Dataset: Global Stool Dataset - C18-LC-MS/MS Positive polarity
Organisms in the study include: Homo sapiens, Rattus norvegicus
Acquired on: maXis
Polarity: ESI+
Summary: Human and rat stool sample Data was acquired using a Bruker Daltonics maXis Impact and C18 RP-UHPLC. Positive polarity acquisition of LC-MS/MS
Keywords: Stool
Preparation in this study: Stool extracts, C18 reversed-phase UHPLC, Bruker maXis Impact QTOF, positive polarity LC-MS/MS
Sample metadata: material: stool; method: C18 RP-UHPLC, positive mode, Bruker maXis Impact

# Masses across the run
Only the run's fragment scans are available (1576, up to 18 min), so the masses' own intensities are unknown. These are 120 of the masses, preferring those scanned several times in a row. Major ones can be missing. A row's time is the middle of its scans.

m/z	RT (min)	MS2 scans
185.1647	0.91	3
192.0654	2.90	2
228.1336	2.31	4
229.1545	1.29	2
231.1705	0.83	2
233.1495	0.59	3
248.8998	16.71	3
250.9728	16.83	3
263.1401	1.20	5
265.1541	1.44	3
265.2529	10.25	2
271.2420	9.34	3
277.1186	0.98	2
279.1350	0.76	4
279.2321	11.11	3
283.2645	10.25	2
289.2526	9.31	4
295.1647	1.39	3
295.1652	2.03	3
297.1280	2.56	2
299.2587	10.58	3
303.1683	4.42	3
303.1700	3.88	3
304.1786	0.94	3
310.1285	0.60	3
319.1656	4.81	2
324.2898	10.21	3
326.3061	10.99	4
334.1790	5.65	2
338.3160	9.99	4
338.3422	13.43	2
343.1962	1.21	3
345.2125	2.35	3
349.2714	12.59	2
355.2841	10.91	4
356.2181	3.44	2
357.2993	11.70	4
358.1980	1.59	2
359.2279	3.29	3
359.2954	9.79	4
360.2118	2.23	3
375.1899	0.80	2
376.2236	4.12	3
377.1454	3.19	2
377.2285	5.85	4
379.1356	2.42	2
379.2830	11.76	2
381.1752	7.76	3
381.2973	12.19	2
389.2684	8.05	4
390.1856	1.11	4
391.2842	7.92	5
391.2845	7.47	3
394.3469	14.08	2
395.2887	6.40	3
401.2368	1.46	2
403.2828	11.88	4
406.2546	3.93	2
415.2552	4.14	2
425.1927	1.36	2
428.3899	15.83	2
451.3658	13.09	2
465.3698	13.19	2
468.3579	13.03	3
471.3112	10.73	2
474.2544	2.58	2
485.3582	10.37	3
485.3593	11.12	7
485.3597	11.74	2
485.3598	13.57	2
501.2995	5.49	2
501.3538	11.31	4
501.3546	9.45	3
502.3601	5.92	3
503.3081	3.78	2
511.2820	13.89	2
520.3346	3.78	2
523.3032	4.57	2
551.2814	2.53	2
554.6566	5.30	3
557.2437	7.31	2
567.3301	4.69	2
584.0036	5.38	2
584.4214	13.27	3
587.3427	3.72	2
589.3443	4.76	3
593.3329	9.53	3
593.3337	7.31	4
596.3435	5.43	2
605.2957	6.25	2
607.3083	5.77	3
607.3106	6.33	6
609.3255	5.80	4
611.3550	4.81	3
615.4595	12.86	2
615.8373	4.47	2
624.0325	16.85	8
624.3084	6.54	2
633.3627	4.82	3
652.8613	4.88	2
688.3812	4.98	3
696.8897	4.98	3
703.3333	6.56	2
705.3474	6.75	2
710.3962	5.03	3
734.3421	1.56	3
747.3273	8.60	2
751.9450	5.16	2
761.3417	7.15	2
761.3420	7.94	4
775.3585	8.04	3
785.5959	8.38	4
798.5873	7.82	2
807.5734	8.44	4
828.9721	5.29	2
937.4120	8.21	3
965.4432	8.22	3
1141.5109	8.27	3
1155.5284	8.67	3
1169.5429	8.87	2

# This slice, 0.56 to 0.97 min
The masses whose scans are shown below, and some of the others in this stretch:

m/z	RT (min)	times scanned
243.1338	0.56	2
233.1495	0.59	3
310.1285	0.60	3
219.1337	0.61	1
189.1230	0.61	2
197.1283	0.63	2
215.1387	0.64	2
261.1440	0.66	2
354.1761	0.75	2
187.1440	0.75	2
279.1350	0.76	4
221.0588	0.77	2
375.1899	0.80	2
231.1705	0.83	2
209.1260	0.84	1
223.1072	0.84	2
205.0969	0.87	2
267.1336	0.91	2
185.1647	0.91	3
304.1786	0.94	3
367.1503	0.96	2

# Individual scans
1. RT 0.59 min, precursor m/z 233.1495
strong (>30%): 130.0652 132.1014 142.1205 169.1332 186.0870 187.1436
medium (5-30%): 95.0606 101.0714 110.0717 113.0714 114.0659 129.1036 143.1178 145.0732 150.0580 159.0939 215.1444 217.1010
The ion is C10H21N2O4+. (p = 0.94). Likely class: Carboxylic acids and derivatives.
Candidates for C10H20N2O4 [M+H]+, with the chance of each: 2-[(3-amino-2-hydroxybutanoyl)amino]-4-methylpentanoic acid, CC(C)CC(NC(=O)C(O)C(C)N)C(=O)O, p=0.11; Threonylleucine, CC(C)CC(NC(=O)C(N)C(C)O)C(=O)O, p=0.08; other, p=0.81
Fragment ions: 187.1436 C9H19N2O2+ loss of CH2O2; 169.1332 C9H17N2O+ loss of CH2O2 + H2O; 143.1178 C7H15N2O+ loss of C3H6O3; 132.1014 C6H14NO2+ loss of C4H7NO2; 130.0652 C9H8N+; 113.0714 C5H9N2O+ loss of C5H12O3; 101.0714 C4H9N2O+ loss of C6H12O3; 95.0606 C5H7N2+

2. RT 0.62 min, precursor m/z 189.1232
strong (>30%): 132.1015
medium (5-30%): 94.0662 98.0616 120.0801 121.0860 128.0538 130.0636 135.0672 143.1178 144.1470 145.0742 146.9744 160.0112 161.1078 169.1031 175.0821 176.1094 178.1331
Ion C8H17N2O3+, likely [M+H]+ of C8H16N2O3; structure open. (p = 0.90). Likely class: Carboxylic acids and derivatives.
Candidates for C8H16N2O3 [M+H]+, with the chance of each: Gly-Leu, CC(C)CC(NC(=O)CN)C(=O)O, p=0.22; H-Gly-NLE-OH, CCCCC(NC(=O)CN)C(=O)O, p=0.05; other, p=0.73
Fragment ions: 143.1178 C7H15N2O+ loss of CH2O2; 135.0672 C8H9NO+•; 132.1015 C6H14NO2+ loss of C2H3NO

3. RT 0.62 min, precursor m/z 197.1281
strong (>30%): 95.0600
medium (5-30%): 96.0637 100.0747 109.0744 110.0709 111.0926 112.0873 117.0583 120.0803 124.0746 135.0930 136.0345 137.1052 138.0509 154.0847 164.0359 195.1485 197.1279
Ion C10H17N2O2+, likely [M+H]+ of C10H16N2O2; structure open. (p = 0.87).
Fragment ions: 197.1279 C10H17N2O2+ (precursor); 124.0746 C7H10NO+ loss of C3H7NO; 120.0803 C8H10N+ loss of C2H7NO2; 100.0747 C5H10NO+ loss of C5H7NO; 95.0600 C5H7N2+ loss of C5H10O2

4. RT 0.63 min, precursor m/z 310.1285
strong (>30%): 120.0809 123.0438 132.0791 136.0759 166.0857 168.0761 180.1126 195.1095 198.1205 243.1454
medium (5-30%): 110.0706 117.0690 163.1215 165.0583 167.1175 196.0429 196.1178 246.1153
The ion is C15H20NO6+. This scan alone may not settle the call.

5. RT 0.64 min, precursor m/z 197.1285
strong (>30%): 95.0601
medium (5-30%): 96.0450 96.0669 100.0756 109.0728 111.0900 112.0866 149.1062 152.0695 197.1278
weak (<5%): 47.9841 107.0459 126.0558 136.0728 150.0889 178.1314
Ion C10H17N2O2+, likely [M+H]+ of C10H16N2O2; structure open. (p = 0.94).
Fragment ions: 197.1278 C10H17N2O2+ (precursor); 152.0695 C8H10NO2+ loss of C2H7N; 149.1062 C9H13N2+ loss of CH4O2; 100.0756 C5H10NO+ loss of C5H7NO; 96.0450 C5H6NO+ loss of C5H11NO; 95.0601 C5H7N2+ loss of C5H10O2

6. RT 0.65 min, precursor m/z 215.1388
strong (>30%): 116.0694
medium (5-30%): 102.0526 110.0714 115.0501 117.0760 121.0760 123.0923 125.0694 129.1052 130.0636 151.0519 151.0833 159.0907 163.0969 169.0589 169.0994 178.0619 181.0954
Tentative composition C10H19N2O3+. This scan alone may not settle the call. Much of the strong signal is not assigned to this ion.

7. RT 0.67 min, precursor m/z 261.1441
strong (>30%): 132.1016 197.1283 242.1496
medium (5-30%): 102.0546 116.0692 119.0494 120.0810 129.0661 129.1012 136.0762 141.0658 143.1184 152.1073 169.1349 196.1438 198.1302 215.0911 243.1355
Ion C11H21N2O5+, likely [M+H]+ of C11H20N2O5; structure open. (p = 0.79). Likely class: Carboxylic acids and derivatives.
Fragment ions: 215.0911 C10H15O5+ loss of CH6N2; 197.1283 C10H17N2O2+ loss of CH2O2 + H2O; 152.1073 C9H14NO+ loss of C2H7NO4; 143.1184 C7H15N2O+ loss of C4H6O4; 141.0658 C6H9N2O2+ loss of C5H12O3; 136.0762 C8H10NO+; 132.1016 C6H14NO2+ loss of C5H7NO3; 129.1012 C6H13N2O+ loss of C5H8O4; 129.0661 C5H9N2O2+ loss of C6H12O3; 120.0810 C8H10N+; 119.0494 C8H7O+; 102.0546 C4H8NO2+ loss of C7H13NO3

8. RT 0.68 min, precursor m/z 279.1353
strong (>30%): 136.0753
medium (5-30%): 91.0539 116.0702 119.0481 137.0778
[M+H]+ of C14H18N2O4: tyrosyl-proline, NC(Cc1ccc(O)cc1)C(=O)N1CCCC1C(=O)O, or an isomer much like it. (p = 0.91). Likely class: Carboxylic acids and derivatives.
Fragment ions: 136.0753 C8H10NO+ loss of C6H9NO3; 119.0481 C8H7O+ loss of C6H12N2O3; 116.0702 C5H10NO2+ loss of C9H9NO2; 91.0539 C7H7+ loss of C7H12N2O4

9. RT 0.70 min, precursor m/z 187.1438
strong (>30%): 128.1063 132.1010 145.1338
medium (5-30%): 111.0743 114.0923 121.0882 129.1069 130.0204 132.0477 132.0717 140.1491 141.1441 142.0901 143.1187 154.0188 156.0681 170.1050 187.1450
Ion C9H19N2O2+, likely [M+H]+ of C9H18N2O2; structure open.

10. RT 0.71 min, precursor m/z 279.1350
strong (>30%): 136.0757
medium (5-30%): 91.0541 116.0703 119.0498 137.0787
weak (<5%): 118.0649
[M+H]+ of C14H18N2O4: tyrosyl-proline, NC(Cc1ccc(O)cc1)C(=O)N1CCCC1C(=O)O, or an isomer much like it. (p = 0.92). Likely class: Carboxylic acids and derivatives.
Fragment ions: 136.0757 C8H10NO+ loss of C6H9NO3; 119.0498 C8H7O+ loss of C6H12N2O3; 118.0649 C8H8N+ loss of C6H11NO4; 116.0703 C5H10NO2+ loss of C9H9NO2; 91.0541 C7H7+ loss of C7H12N2O4

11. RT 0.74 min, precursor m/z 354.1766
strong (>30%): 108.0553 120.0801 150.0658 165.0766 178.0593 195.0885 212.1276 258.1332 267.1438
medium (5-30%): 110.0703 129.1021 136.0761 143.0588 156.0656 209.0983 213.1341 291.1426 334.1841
Candidate ion formulas, none certain: C15H24N5O5+ 0.10. Small ions: 136.0761 C8H10NO+, 120.0801 C8H10N+, 110.0703 C5H8N3+.

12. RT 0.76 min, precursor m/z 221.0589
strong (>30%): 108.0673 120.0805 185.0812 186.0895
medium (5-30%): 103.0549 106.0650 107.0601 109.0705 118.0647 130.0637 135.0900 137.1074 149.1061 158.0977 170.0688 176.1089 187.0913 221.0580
Tentative composition C10H10ClN4+. (p = 0.74).
Candidates for C10H9ClN4 [M+H]+, with the chance of each: 4-N-(6-chloropyridazin-3-yl)benzene-1,4-diamine, Nc1ccc(Nc2ccc(Cl)nn2)cc1, p=0.11; Nc1ccc(Nc2nccc(Cl)n2)cc1 (in silico), p=0.05; other, p=0.84
Fragment ions: 221.0580 C10H10ClN4+ (precursor); 186.0895 C10H10N4+•; 185.0812 C10H9N4+ loss of HCl; 120.0805 C8H10N+ loss of C2ClN3; 118.0647 C8H8N+ loss of C2H2ClN3; 108.0673 C6H8N2+•; 107.0601 C6H7N2+ loss of C4H3ClN2; 106.0650 C7H8N+ loss of C3H2ClN3; 103.0549 C8H7+ loss of C2H3ClN4

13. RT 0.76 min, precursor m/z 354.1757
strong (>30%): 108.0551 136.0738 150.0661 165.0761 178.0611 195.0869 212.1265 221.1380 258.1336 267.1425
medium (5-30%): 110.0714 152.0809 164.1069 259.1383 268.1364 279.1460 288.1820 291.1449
Small ions: 152.0809 C7H10N3O+, 108.0551 C5H6N3+.

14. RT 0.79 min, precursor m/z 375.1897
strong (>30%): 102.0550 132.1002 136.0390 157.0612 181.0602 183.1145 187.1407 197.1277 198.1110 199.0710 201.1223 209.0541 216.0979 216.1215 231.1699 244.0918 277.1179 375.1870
Ion C15H27N4O7+, likely [M+H]+ of C15H26N4O7; structure open. This scan alone may not settle the call. (p = 0.86).
Candidates for C15H26N4O7 [M+H]+, with the chance of each: Asn-Glu-Leu, CC(C)CC(NC(=O)C(CCC(=O)O)NC(=O)C(N)CC(N)=O)C(=O)O, p=0.11; Asn-Glu-Ile, CCC(C)C(NC(=O)C(CCC(=O)O)NC(=O)C(N)CC(N)=O)C(=O)O, p=0.07; other, p=0.82
Fragment ions: 375.1870 C15H27N4O7+ (precursor); 277.1179 C14H17N2O4+; 244.0918 C9H14N3O5+ loss of C6H13NO2; 231.1699 C11H23N2O3+ loss of C4H4N2O4; 216.0979 C8H14N3O4+ loss of C7H13NO3; 201.1223 C9H17N2O3+ loss of C6H10N2O4; 199.0710 C8H11N2O4+ loss of C7H16N2O3; 197.1277 C10H17N2O2+ loss of C5H10N2O5; 181.0602 C8H9N2O3+ loss of C7H18N2O4; 157.0612 C6H9N2O3+; 136.0390 C7H6NO2+; 102.0550 C4H8NO2+

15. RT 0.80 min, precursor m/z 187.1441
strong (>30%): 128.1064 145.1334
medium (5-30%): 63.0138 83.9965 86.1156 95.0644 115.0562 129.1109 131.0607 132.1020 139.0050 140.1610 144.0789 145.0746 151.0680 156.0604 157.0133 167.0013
Ion C9H19N2O2+, likely [M+H]+ of C9H18N2O2; structure open. Much of the strong signal is not assigned to this ion.

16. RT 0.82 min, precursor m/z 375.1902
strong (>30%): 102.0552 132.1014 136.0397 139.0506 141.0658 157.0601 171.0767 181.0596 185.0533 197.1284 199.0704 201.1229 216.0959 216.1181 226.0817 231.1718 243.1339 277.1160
Ion C15H27N4O7+, likely [M+H]+ of C15H26N4O7; structure open. (p = 0.92).
Candidates for C15H26N4O7 [M+H]+, with the chance of each: Asn-Glu-Leu, CC(C)CC(NC(=O)C(CCC(=O)O)NC(=O)C(N)CC(N)=O)C(=O)O, p=0.13; Asn-Glu-Ile, CCC(C)C(NC(=O)C(CCC(=O)O)NC(=O)C(N)CC(N)=O)C(=O)O, p=0.09; other, p=0.78
Fragment ions: 277.1160 C14H17N2O4+; 243.1339 C11H19N2O4+ loss of C4H8N2O3; 231.1718 C14H21N3+•; 226.0817 C9H12N3O4+ loss of C6H15NO3; 201.1229 C9H17N2O3+ loss of C6H10N2O4; 199.0704 C8H11N2O4+ loss of C7H16N2O3; 197.1284 C10H17N2O2+ loss of C5H10N2O5; 181.0596 C8H9N2O3+ loss of C7H18N2O4; 171.0767 C7H11N2O3+; 157.0601 C6H9N2O3+; 141.0658 C6H9N2O2+; 139.0506 C6H7N2O2+; 136.0397 C7H6NO2+; 132.1014 C6H14NO2+; 102.0552 C4H8NO2+

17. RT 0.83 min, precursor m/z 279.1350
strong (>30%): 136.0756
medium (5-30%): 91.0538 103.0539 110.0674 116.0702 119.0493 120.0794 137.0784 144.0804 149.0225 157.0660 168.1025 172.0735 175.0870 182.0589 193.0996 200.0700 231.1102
Ion C14H19N2O4+, likely [M+H]+ of C14H18N2O4; structure open. (p = 0.74). Likely class: Carboxylic acids and derivatives. This scan alone may not settle the call.
Fragment ions: 200.0700 C12H10NO2+; 182.0589 C12H8NO+; 175.0870 C10H11N2O+ loss of C4H8O3; 168.1025 C9H14NO2+ loss of C5H5NO2; 149.0225 C8H5O3+ loss of C6H14N2O; 144.0804 C10H10N+ loss of C4H9NO4; 136.0756 C8H10NO+ loss of C6H9NO3; 119.0493 C8H7O+ loss of C6H12N2O3; 116.0702 C5H10NO2+ loss of C9H9NO2; 103.0539 C8H7+ loss of C6H12N2O4; 91.0538 C7H7+ loss of C7H12N2O4

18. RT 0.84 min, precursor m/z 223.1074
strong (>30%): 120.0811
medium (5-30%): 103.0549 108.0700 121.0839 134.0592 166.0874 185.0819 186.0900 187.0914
Likely Glycyl-phenylalanine, NCC(=O)NC(Cc1ccccc1)C(=O)O or a close isomer (C11H14N2O3, [M+H]+). (p = 0.70). Likely class: Carboxylic acids and derivatives.
Fragment ions: 134.0592 C8H8NO+ loss of C3H7NO2; 120.0811 C8H10N+ loss of C3H5NO3; 103.0549 C8H7+ loss of C3H8N2O3

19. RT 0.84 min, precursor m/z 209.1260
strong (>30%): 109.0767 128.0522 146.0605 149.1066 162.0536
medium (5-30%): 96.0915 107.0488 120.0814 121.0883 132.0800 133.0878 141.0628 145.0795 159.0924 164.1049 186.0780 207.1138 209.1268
Tentative composition C9H18N2NaO2+. Another ion of the same compound would help confirm this. Much of the strong signal is not assigned to this ion.

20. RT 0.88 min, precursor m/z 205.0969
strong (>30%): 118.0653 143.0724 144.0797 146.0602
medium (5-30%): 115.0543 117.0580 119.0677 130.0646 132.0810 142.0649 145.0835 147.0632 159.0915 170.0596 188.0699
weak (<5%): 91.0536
C11H12N2O2, seen as [M+H]+. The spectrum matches Tryptophan, [nH]1cc(CC(N)C(=O)O)c2ccccc12 (MSI level 2). Belongs to Organoheterocyclic compounds / Indoles and derivatives.
Fragment ions: 188.0699 C11H10NO2+ loss of NH3; 170.0596 C11H8NO+ loss of H2O + NH3; 159.0915 C10H11N2+ tryptophan immonium; 146.0602 C9H8NO+ loss of C2H5NO; 144.0797 C10H10N+ loss of CH3NO2; 143.0724 C10H9N+•; 142.0649 C10H8N+ loss of CH5NO2; 132.0810 C9H10N+ loss of C2H3NO2; 130.0646 C9H8N+ indolylmethyl (quinolinium); 118.0653 C8H8N+ loss of C3H5NO2; 117.0580 C8H7N+•; 115.0543 C9H7+ loss of C2H6N2O2; 91.0536 C7H7+ loss of C4H6N2O2

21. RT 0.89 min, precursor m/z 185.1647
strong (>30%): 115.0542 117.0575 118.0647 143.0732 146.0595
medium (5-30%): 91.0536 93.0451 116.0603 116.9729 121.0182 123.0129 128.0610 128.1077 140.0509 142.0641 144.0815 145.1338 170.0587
Small ions: 145.1338 C7H17N2O+, 128.1077 C7H14NO+.

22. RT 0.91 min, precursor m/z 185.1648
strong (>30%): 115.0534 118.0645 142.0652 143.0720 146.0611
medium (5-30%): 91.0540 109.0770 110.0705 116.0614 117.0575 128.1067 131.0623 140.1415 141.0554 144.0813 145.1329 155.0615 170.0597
Not annotated.

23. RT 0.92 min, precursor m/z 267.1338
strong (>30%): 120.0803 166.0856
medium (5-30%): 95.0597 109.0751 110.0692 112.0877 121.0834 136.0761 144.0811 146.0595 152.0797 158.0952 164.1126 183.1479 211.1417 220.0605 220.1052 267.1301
Tentative composition C13H19N2O4+. (p = 0.55). Likely class: Carboxylic acids and derivatives.
Fragment ions: 183.1479 C10H19N2O+ loss of C3O3; 166.0856 C9H12NO2+ loss of C4H7NO2; 158.0952 C11H12N+ loss of C2H7NO4; 146.0595 C9H8NO+ loss of C4H11NO3; 144.0811 C10H10N+ loss of C3H9NO4; 136.0761 C8H10NO+ loss of C5H9NO3; 120.0803 C8H10N+ loss of C5H9NO4; 109.0751 C6H9N2+ loss of C7H10O4; 95.0597 C5H7N2+ loss of C8H12O4

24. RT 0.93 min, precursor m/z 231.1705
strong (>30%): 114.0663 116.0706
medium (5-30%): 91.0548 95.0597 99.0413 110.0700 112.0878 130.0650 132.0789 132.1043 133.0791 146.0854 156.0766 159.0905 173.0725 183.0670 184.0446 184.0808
Tentative composition C11H23N2O3+. (p = 0.55).
Fragment ions: 116.0706 C5H10NO2+ loss of C6H13NO; 95.0597 C5H7N2+; 91.0548 C7H7+

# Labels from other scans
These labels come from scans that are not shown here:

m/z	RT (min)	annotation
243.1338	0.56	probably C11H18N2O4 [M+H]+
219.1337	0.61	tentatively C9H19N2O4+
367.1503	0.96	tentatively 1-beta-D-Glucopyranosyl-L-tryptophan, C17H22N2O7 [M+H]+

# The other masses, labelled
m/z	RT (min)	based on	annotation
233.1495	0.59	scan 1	C10H21N2O4+
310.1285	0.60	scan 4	probably C15H20NO6+
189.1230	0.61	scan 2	probably C8H16N2O3 [M+H]+
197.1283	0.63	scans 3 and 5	probably C10H16N2O2 [M+H]+
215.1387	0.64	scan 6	tentatively C10H19N2O3+ (the spectrum may be mixed)
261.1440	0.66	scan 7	probably C11H20N2O5 [M+H]+
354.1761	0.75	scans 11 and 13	no label
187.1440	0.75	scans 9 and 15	probably C9H18N2O2 [M+H]+
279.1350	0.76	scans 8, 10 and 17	tyrosyl-proline or an isomer, C14H18N2O4 [M+H]+
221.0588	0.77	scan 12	tentatively C10H10ClN4+
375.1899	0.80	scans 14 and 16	probably C15H26N4O7 [M+H]+
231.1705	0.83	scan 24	tentatively C11H23N2O3+
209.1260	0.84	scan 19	tentatively C9H18N2NaO2+ (the spectrum may be mixed)
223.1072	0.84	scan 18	likely Glycyl-phenylalanine or an isomer, C11H14N2O3 [M+H]+
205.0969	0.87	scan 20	putatively Tryptophan, C11H12N2O2 [M+H]+
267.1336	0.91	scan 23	tentatively C13H19N2O4+
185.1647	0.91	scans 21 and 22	no label
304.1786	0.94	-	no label